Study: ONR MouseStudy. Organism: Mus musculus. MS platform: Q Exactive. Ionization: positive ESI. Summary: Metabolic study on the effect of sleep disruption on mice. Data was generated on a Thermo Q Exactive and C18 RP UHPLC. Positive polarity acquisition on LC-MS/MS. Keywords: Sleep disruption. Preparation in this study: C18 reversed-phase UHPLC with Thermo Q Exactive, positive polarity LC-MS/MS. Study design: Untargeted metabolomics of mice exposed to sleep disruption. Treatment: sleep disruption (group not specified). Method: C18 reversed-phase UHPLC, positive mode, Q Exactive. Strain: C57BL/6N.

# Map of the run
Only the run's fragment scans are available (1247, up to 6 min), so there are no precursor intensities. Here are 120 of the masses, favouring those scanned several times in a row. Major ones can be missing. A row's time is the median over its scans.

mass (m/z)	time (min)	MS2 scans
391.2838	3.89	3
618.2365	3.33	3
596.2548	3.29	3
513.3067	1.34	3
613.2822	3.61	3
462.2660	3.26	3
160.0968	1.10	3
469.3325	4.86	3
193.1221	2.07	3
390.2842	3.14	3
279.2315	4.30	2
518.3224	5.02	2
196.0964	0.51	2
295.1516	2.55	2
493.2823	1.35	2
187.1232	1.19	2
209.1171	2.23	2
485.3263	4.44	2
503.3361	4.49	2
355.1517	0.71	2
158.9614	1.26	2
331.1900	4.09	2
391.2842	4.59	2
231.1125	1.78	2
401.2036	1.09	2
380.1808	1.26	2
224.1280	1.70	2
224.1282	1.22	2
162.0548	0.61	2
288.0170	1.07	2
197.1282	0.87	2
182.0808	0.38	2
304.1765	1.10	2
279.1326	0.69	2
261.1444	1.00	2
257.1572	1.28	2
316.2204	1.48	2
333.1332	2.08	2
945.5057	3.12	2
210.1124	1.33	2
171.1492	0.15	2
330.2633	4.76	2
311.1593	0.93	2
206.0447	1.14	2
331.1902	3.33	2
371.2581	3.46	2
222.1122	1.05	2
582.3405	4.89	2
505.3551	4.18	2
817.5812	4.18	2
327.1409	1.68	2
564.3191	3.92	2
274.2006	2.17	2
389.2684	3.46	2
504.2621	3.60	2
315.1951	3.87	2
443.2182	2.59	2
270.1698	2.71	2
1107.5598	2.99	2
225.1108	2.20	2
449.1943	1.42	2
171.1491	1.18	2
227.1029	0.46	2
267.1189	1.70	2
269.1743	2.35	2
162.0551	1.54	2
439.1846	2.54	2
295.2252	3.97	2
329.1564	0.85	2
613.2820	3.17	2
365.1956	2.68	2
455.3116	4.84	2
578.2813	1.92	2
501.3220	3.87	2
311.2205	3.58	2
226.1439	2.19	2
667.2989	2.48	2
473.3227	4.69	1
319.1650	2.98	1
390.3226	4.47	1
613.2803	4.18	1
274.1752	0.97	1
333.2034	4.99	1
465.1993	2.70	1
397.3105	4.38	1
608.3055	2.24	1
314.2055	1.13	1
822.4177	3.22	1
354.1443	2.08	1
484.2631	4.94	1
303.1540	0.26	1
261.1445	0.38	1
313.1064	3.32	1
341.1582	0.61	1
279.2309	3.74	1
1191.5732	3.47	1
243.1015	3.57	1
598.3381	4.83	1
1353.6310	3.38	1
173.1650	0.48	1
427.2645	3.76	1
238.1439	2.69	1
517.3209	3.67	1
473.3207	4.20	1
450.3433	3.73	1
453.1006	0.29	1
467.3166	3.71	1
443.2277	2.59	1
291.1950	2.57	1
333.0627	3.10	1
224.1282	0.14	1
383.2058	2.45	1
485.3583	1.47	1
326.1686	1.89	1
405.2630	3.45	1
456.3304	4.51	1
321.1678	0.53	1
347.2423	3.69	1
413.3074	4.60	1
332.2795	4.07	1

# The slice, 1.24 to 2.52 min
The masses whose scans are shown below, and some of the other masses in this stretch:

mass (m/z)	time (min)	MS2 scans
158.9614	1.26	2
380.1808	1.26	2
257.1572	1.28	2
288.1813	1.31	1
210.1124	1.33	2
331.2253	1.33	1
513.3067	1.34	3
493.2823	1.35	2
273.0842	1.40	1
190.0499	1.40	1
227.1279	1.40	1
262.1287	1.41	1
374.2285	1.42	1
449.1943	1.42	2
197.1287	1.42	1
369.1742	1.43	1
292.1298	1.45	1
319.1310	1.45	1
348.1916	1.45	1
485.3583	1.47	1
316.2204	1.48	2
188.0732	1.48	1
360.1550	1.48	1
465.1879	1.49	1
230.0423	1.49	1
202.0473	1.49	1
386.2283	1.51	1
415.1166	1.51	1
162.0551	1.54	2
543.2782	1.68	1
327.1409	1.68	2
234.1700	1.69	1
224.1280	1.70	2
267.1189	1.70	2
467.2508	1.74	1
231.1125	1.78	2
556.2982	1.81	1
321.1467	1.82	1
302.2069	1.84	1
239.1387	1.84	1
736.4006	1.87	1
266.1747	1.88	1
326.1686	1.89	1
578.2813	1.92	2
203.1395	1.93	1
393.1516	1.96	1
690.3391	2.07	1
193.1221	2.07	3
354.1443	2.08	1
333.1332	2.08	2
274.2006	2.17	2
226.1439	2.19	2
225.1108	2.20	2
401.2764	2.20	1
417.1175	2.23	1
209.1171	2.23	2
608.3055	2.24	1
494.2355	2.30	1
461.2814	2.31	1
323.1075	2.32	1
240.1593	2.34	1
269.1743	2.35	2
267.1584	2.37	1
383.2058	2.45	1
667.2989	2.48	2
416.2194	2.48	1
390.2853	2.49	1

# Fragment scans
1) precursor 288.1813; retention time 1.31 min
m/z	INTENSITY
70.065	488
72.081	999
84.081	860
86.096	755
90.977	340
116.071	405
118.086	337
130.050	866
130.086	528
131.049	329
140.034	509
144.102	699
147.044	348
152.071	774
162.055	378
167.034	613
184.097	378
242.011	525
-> C14H26NO5+; most likely C14H25NO5 as [M+H]+. No structure assigned. Likely class: Carboxylic acids and derivatives.
Peaks: 70.065 C4H8N+ | 72.081 C4H10N+ | 84.081 C5H10N+ | 86.096 C5H12N+ | 116.071 C5H10NO2+ | 118.086 C5H12NO2+ | 130.050 C5H8NO3+ | 130.086 C6H12NO2+ | 131.049 C9H7O+ | 140.034 C6H6NO3+ | 144.102 C7H14NO2+ | 147.044 C9H7O2+ | 152.071 C8H10NO2+ | 184.097 C9H14NO3+

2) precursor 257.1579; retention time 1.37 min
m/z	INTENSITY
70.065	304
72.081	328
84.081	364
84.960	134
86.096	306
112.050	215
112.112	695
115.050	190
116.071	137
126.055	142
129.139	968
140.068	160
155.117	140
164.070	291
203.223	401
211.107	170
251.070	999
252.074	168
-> Low-mass fragments fit 129.139 C7H17N2+, 116.071 C5H10NO2+, 86.096 C5H12N+, 84.081 C5H10N+, 72.081 C4H10N+, 70.065 C4H8N+. Often a marker: 86.096 (leucine or isoleucine immonium), 84.081 (lysine or pipecolate immonium), 70.065 (proline immonium); isomers are possible. No formula scored well. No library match.

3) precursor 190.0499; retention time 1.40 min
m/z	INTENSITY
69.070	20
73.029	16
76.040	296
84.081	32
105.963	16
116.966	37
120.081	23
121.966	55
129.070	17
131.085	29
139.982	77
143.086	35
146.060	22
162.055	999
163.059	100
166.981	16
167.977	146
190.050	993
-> [M+H]+ of C10H7NO3; best candidate, uncertain: Kynurenic acid, O=C(O)c1cc(=O)c2ccccc2[nH]1. Likely class: Quinolines and derivatives.
Structure candidates for C10H7NO3 [M+H]+, most likely first: Kynurenic acid, O=C(O)c1cc(=O)c2ccccc2[nH]1: 60% | something else: 40%
Peaks: 162.055 C9H8NO2+ | 190.050 C10H8NO3+ (precursor)

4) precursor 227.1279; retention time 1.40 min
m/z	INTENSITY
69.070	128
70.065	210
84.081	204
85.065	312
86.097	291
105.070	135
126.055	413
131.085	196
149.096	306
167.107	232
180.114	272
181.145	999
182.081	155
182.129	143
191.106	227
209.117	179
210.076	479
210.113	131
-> Losses from the precursor: H2O to 209.117, C2H4O2 to 167.107. Low-mass fragments fit 105.070 C8H9+, 86.097 C5H12N+, 84.081 C5H10N+, 70.065 C4H8N+, 69.070 C5H9+. Often a marker: 86.097 (leucine or isoleucine immonium), 84.081 (lysine or pipecolate immonium), 70.065 (proline immonium); isomers are possible. No formula scored well. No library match.

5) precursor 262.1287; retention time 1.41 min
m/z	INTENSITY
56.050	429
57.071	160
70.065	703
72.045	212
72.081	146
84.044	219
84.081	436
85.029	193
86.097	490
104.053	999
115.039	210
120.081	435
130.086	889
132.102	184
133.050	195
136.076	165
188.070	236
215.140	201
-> C11H20NO6+; most likely C11H19NO6 as [M+H]+. No structure assigned.
Peaks: 56.050 C3H6N+ | 57.071 C4H9+ | 70.065 C4H8N+ | 72.045 C3H6NO+ | 72.081 C4H10N+ | 84.044 C4H6NO+ | 84.081 C5H10N+ | 85.029 C4H5O2+ | 86.097 C5H12N+ | 115.039 C5H7O3+ | 120.081 C8H10N+ | 130.086 C6H12NO2+ | 132.102 C6H14NO2+ | 133.050 C5H9O4+ | 136.076 C8H10NO+

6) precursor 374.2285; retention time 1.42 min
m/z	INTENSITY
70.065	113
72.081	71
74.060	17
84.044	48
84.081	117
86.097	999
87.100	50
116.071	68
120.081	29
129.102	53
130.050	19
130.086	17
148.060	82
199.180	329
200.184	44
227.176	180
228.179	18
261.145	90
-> [M+H]+ of C17H31N3O6; a weak lead is Ile-Ile-Glu, CCC(C)C(N)C(=O)NC(C(=O)NC(CCC(=O)O)C(=O)O)C(C)CC or something close to it.
Structure candidates for C17H31N3O6 [M+H]+, most likely first: Ile-Ile-Glu, CCC(C)C(N)C(=O)NC(C(=O)NC(CCC(=O)O)C(=O)O)C(C)CC: 17% | Leu-Leu-Glu, CC(C)CC(N)C(=O)NC(CC(C)C)C(=O)NC(CCC(=O)O)C(=O)O: 10% | Ile-Leu-Glu, CCC(C)C(N)C(=O)NC(CC(C)C)C(=O)NC(CCC(=O)O)C(=O)O: 7% | Leu-Ile-Glu, CCC(C)C(NC(=O)C(N)CC(C)C)C(=O)NC(CCC(=O)O)C(=O)O: 5% | something else: 61%
Peaks: 70.065 C4H8N+ | 72.081 C4H10N+ | 84.044 C4H6NO+ | 84.081 C5H10N+ | 86.097 C5H12N+ | 116.071 C5H10NO2+ | 129.102 C6H13N2O+ | 148.060 C5H10NO4+ | 199.180 C11H23N2O+ | 227.176 C12H23N2O2+ | 261.145 C11H21N2O5+

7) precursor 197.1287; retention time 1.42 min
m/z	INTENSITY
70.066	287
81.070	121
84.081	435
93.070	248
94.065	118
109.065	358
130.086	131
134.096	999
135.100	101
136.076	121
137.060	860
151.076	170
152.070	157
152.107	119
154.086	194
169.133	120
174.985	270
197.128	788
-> Tentative composition C10H17N2O2+.
Structure candidates for C10H16N2O2 [M+H]+, most likely first: alpha-Amino-1H-pyrrole-1-hexanoic acid, NC(CCCCn1cccc1)C(=O)O: 22% | Amyclenomycin, NC1C=CC(CCC(N)C(=O)O)C=C1: 11% | something else: 67%
Peaks: 70.066 C4H8N+ | 81.070 C6H9+ | 84.081 C5H10N+ | 93.070 C7H9+ | 94.065 C6H8N+ | 109.065 C7H9O+ | 130.086 C6H12NO2+ | 134.096 C9H12N+ | 136.076 C8H10NO+ | 137.060 C8H9O2+ | 151.076 C9H11O2+ | 152.070 C8H10NO2+ | 152.107 C9H14NO+ | 154.086 C8H12NO2+ | 169.133 C9H17N2O+ | 197.128 C10H17N2O2+ (precursor)

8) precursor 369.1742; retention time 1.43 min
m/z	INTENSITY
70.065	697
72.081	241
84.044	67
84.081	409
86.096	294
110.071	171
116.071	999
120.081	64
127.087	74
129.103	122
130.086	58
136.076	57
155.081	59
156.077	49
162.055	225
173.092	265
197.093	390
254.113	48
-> C16H25N4O6+; most likely C16H24N4O6 as [M+H]+. No structure assigned.
Peaks: 70.065 C4H8N+ | 72.081 C4H10N+ | 84.044 C4H6NO+ | 84.081 C5H10N+ | 86.096 C5H12N+ | 110.071 C5H8N3+ | 116.071 C5H10NO2+ | 120.081 C8H10N+ | 127.087 C6H11N2O+ | 129.103 C6H13N2O+ | 130.086 C6H12NO2+ | 136.076 C8H10NO+ | 155.081 C7H11N2O2+ | 156.077 C6H10N3O2+ | 162.055 C9H8NO2+ | 173.092 C7H13N2O3+ | 197.093 C9H13N2O3+ | 254.113 C11H16N3O4+

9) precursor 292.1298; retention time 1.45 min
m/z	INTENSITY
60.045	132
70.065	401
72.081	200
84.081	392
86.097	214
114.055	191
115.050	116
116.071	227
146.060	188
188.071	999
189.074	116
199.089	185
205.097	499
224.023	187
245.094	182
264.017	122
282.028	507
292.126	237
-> Likely NC(CO)C(=O)NC(Cc1c[nH]c2ccccc12)C(=O)O or a close isomer (C14H17N3O4, [M+H]+). Likely class: Carboxylic acids and derivatives.
Peaks: 60.045 C2H6NO+ | 70.065 C4H8N+ | 72.081 C4H10N+ | 84.081 C5H10N+ | 86.097 C5H12N+ | 114.055 C5H8NO2+ | 115.050 C4H7N2O2+ | 116.071 C5H10NO2+ | 146.060 C9H8NO+ | 188.071 C11H10NO2+ | 205.097 C11H13N2O2+ | 292.126 C14H18N3O4+ (precursor)

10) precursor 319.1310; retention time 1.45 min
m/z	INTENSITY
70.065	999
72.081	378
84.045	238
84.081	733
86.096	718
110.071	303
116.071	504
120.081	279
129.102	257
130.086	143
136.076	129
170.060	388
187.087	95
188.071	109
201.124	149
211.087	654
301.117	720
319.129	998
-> Tentative composition C16H19N2O5+. This scan alone may not settle the call.
Structure candidates for C16H18N2O5 [M+H]+, most likely first: 1-(9H-pyrido[3,4-b]indol-1-yl)pentane-1,2,3,4,5-pentol, OCC(O)C(O)C(O)C(O)c1nccc2c1[nH]c1ccccc12 (in silico): 7% | OCc1cc2c([nH]c3ccccc32)c(C(O)C(O)C(O)CO)n1: 4% | 1-(1H-perimidin-2-yl)pentane-1,2,3,4,5-pentol, OCC(O)C(O)C(O)C(O)C1=Nc2cccc3cccc(c23)N1: 3% | something else: 86%
Peaks: 70.065 C4H8N+ | 72.081 C4H10N+ | 84.045 C4H6NO+ | 84.081 C5H10N+ | 86.096 C5H12N+ | 116.071 C5H10NO2+ | 120.081 C8H10N+ | 129.102 C6H13N2O+ | 130.086 C6H12NO2+ | 136.076 C8H10NO+ | 170.060 C11H8NO+ | 187.087 C11H11N2O+ | 188.071 C11H10NO2+ | 211.087 C13H11N2O+ | 301.117 C16H17N2O4+ | 319.129 C16H19N2O5+ (precursor)

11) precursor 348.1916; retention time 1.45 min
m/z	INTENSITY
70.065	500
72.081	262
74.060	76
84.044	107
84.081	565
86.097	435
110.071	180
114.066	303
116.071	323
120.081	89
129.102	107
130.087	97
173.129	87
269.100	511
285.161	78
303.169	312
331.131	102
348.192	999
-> Tentative composition C18H26N3O4+. Another ion of the same compound would help confirm this.
Peaks: 70.065 C4H8N+ | 72.081 C4H10N+ | 74.060 C3H8NO+ | 84.044 C4H6NO+ | 84.081 C5H10N+ | 86.097 C5H12N+ | 110.071 C5H8N3+ | 114.066 C4H8N3O+ | 116.071 C5H10NO2+ | 120.081 C8H10N+ | 129.102 C6H13N2O+ | 130.087 C6H12NO2+ | 173.129 C8H17N2O2+ | 285.161 C17H21N2O2+ | 303.169 C17H23N2O3+ | 348.192 C18H26N3O4+ (precursor)

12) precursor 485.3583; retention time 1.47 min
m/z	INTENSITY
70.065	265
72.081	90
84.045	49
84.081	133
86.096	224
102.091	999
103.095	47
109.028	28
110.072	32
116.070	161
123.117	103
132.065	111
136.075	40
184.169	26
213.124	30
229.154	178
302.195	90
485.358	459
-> C26H49N2O6+; most likely C26H48N2O6 as [M+H]+. No structure assigned.
Structure candidates for C26H48N2O6 [M+H]+, most likely first: CC1(C)CC(OC(=O)CCC(=O)OC2CC(C)(C)N(CCO)C(C)(C)C2)CC(C)(C)N1CCO: 45% | CC1(C)CC(C(CC(=O)O)(C(=O)O)C2CC(C)(C)N(CCO)C(C)(C)C2)CC(C)(C)N1CCO: 9% | CCON1C(C)(C)CC(OC(=O)CCC(=O)OC2CC(C)(C)N(OCC)C(C)(C)C2)CC1(C)C: 9% | CON1C(C)(C)CC(OC(=O)CCCCC(=O)OC2CC(C)(C)N(OC)C(C)(C)C2)CC1(C)C: 6% | CC(O)N1C(C)(C)CC(OC(=O)CCC(=O)OC2CC(C)(C)N(C(C)O)C(C)(C)C2)CC1(C)C: 4% | something else: 27%
Peaks: 70.065 C4H8N+ | 72.081 C4H10N+ | 84.045 C4H6NO+ | 84.081 C5H10N+ | 86.096 C5H12N+ | 102.091 C5H12NO+ | 116.070 C5H10NO2+ | 123.117 C9H15+ | 132.065 C5H10NO3+ | 136.075 C8H10NO+ | 229.154 C11H21N2O3+ | 302.195 C15H28NO5+ | 485.358 C26H49N2O6+ (precursor)

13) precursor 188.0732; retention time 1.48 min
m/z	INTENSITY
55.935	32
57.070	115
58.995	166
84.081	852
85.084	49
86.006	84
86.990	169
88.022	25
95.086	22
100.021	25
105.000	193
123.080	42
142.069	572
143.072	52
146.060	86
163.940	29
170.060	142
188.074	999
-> C8H14NO2S+; most likely C8H13NO2S as [M+H]+. No structure assigned. Likely class: Carboxylic acids and derivatives.
Peaks: 57.070 C4H9+ | 58.995 C2H3S+ | 84.081 C5H10N+ | 86.006 C3H4NS+ | 86.990 C3H3OS+ | 105.000 C3H5O2S+ | 123.080 C8H11O+ | 142.069 C7H12NS+ | 188.074 C8H14NO2S+ (precursor)

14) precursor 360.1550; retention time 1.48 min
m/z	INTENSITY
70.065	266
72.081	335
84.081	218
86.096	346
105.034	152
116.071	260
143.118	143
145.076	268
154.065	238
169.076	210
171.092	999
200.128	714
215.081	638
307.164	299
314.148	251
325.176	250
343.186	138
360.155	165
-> C18H22N3O5+; most likely C18H21N3O5 as [M+H]+. No structure assigned.
Structure candidates for C18H21N3O5 [M+H]+, most likely first: CC(C)C(NC(=O)C1Cc2c([nH]c3ccccc23)C(C(=O)O)N1)C(=O)O (in silico): 10% | something else: 90%
Peaks: 70.065 C4H8N+ | 72.081 C4H10N+ | 84.081 C5H10N+ | 86.096 C5H12N+ | 105.034 C7H5O+ | 116.071 C5H10NO2+ | 143.118 C7H15N2O+ | 145.076 C9H9N2+ | 154.065 C11H8N+ | 169.076 C11H9N2+ | 171.092 C11H11N2+ | 200.128 C10H18NO3+ | 215.081 C12H11N2O2+ | 314.148 C17H20N3O3+ | 360.155 C18H22N3O5+ (precursor)

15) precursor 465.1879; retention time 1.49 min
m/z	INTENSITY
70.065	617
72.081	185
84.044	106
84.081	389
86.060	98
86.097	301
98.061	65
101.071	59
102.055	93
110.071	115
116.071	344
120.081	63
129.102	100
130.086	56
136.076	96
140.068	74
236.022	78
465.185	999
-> Low-mass fragments fit 120.081 C8H10N+, 116.071 C5H10NO2+, 102.055 C4H8NO2+, 101.071 C4H9N2O+, 98.061 C5H8NO+, 86.097 C5H12N+, 86.060 C4H8NO+, 84.081 C5H10N+, 84.044 C4H6NO+, 72.081 C4H10N+, 70.065 C4H8N+. Often a marker: 86.097 (leucine or isoleucine immonium), 84.081 (lysine or pipecolate immonium), 84.044 (glutamate or glutamine fragment); isomers are possible. No formula scored well. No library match.

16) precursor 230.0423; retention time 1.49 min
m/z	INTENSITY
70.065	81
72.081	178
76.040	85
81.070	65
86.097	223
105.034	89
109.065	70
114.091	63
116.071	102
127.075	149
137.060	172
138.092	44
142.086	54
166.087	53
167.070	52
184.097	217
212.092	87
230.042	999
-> Composition C10H9NNaO4+; not identified further. Another ion of the same compound would help confirm this.

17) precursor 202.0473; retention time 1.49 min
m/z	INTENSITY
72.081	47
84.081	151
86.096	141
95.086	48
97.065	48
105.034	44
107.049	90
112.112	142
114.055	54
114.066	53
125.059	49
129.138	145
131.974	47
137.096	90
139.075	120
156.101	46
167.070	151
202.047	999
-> Low-mass fragments fit 114.055 C5H8NO2+. No formula scored well. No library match.

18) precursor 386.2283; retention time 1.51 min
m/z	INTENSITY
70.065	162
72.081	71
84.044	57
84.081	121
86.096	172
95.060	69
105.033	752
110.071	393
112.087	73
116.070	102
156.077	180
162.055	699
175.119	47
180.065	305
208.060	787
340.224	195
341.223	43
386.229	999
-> Tentative composition C18H32N3O6+.
Peaks: 70.065 C4H8N+ | 72.081 C4H10N+ | 84.044 C4H6NO+ | 84.081 C5H10N+ | 86.096 C5H12N+ | 95.060 C5H7N2+ | 105.033 C7H5O+ | 110.071 C5H8N3+ | 112.087 C5H10N3+ | 116.070 C5H10NO2+ | 156.077 C6H10N3O2+ | 162.055 C9H8NO2+ | 180.065 C9H10NO3+ | 208.060 C10H10NO4+ | 340.224 C17H30N3O4+ | 386.229 C18H32N3O6+ (precursor)

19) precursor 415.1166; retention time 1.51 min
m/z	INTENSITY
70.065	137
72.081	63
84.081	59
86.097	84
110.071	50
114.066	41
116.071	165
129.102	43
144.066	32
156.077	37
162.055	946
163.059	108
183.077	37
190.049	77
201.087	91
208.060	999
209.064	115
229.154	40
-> Tentative composition C20H19N2O8+.
Peaks: 70.065 C4H8N+ | 72.081 C4H10N+ | 84.081 C5H10N+ | 116.071 C5H10NO2+ | 162.055 C9H8NO2+ | 190.049 C10H8NO3+ | 201.087 C8H13N2O4+ | 208.060 C10H10NO4+

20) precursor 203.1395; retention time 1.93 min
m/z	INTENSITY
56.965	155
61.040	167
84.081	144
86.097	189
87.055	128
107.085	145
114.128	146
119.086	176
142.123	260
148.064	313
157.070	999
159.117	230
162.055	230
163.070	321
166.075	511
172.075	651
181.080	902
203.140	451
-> Tentative composition C9H19N2O3+. This spectrum alone may not be enough to confirm it. Some main peaks are unassigned, so the spectrum may be mixed.

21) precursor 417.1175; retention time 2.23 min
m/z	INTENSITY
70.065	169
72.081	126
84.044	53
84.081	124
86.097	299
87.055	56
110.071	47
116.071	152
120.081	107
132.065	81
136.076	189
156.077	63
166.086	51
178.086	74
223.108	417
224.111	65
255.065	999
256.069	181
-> Losses from the precursor: C6H10O5 to 255.065. Low-mass fragments fit 132.065 C5H10NO3+, 120.081 C8H10N+, 116.071 C5H10NO2+, 87.055 C3H7N2O+, 86.097 C5H12N+, 84.081 C5H10N+, 84.044 C4H6NO+, 72.081 C4H10N+, 70.065 C4H8N+. Often a marker: 86.097 (leucine or isoleucine immonium), 70.065 (proline immonium); isomers are possible. No formula scored well. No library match.

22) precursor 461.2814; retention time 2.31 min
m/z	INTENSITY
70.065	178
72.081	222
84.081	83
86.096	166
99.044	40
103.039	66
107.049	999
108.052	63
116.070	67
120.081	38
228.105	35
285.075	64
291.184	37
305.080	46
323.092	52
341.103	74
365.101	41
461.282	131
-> Low-mass fragments fit 116.070 C5H10NO2+, 103.039 C4H7O3+, 86.096 C5H12N+, 84.081 C5H10N+, 72.081 C4H10N+, 70.065 C4H8N+. Often a marker: 86.096 (leucine or isoleucine immonium), 70.065 (proline immonium); isomers are possible. No formula scored well. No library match.

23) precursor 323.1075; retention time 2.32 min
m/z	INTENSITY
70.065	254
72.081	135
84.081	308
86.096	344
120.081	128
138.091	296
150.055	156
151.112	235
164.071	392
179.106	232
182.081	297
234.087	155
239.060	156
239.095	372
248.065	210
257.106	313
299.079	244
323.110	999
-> Low-mass fragments fit 120.081 C8H10N+, 86.096 C5H12N+, 84.081 C5H10N+, 72.081 C4H10N+, 70.065 C4H8N+. Often a marker: 120.081 (phenylalanine immonium), 86.096 (leucine or isoleucine immonium), 84.081 (lysine or pipecolate immonium); isomers are possible. No formula scored well. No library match.

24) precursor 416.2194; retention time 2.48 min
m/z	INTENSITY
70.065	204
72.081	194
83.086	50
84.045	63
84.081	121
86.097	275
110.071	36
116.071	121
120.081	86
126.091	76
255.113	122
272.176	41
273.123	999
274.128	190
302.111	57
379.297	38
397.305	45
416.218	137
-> Low-mass fragments fit 120.081 C8H10N+, 116.071 C5H10NO2+, 86.097 C5H12N+, 84.081 C5H10N+, 84.045 C4H6NO+, 72.081 C4H10N+, 70.065 C4H8N+. Often a marker: 86.097 (leucine or isoleucine immonium), 70.065 (proline immonium); isomers are possible. No formula scored well. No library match.

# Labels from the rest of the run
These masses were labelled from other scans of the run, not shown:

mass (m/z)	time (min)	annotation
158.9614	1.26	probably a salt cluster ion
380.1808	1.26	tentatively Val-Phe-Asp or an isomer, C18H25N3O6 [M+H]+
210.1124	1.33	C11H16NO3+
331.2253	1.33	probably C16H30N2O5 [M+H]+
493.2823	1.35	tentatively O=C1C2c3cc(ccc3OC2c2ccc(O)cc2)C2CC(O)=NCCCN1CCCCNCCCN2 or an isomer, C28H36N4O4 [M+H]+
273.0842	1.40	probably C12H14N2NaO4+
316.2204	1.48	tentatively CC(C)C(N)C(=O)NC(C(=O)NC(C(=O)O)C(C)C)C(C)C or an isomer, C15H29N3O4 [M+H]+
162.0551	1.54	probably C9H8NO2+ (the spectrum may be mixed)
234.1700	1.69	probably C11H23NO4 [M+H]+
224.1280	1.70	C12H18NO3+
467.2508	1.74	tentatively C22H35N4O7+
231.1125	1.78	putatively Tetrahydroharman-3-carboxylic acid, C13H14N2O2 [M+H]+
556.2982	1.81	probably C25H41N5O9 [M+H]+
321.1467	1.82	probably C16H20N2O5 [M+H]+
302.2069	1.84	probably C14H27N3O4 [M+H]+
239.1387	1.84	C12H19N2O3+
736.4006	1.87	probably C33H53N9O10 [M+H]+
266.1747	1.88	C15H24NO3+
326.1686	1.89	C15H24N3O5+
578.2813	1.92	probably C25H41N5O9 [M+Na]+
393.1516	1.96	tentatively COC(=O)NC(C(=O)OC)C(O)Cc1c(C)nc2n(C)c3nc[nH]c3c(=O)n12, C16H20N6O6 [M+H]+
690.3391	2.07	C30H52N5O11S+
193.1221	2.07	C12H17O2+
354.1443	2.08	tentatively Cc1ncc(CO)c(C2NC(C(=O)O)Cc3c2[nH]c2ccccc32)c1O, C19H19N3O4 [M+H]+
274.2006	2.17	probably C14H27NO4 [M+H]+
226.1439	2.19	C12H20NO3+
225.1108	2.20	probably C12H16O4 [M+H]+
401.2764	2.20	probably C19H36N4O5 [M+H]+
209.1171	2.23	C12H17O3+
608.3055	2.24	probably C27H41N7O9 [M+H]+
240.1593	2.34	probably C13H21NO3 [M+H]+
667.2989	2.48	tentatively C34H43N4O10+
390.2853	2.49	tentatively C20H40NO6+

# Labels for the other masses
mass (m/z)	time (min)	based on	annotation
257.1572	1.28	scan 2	not assigned
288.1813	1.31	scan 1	probably C14H25NO5 [M+H]+
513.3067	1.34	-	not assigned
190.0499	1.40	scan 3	tentatively Kynurenic acid, C10H7NO3 [M+H]+
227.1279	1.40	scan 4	not assigned
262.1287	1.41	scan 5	probably C11H19NO6 [M+H]+
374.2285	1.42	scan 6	tentatively Ile-Ile-Glu or an isomer, C17H31N3O6 [M+H]+
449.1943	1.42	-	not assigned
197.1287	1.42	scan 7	tentatively C10H17N2O2+
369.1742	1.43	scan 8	probably C16H24N4O6 [M+H]+
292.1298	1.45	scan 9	likely NC(CO)C(=O)NC(Cc1c[nH]c2ccccc12)C(=O)O or an isomer, C14H17N3O4 [M+H]+
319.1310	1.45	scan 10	tentatively C16H19N2O5+
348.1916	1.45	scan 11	tentatively C18H26N3O4+
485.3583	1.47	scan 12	probably C26H48N2O6 [M+H]+
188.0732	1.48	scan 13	probably C8H13NO2S [M+H]+
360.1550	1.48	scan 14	probably C18H21N3O5 [M+H]+
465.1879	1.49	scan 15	not assigned
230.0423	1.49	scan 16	probably C10H9NNaO4+
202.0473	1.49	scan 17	not assigned
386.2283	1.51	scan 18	tentatively C18H32N3O6+
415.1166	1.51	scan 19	tentatively C20H19N2O8+
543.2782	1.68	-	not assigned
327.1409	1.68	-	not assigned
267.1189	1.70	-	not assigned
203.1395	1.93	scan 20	tentatively C9H19N2O3+ (the spectrum may be mixed)
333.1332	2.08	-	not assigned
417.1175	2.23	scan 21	not assigned
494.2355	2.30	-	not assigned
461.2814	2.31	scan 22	not assigned
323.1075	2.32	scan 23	not assigned
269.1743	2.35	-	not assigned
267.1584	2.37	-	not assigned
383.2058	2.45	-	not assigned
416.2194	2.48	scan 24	not assigned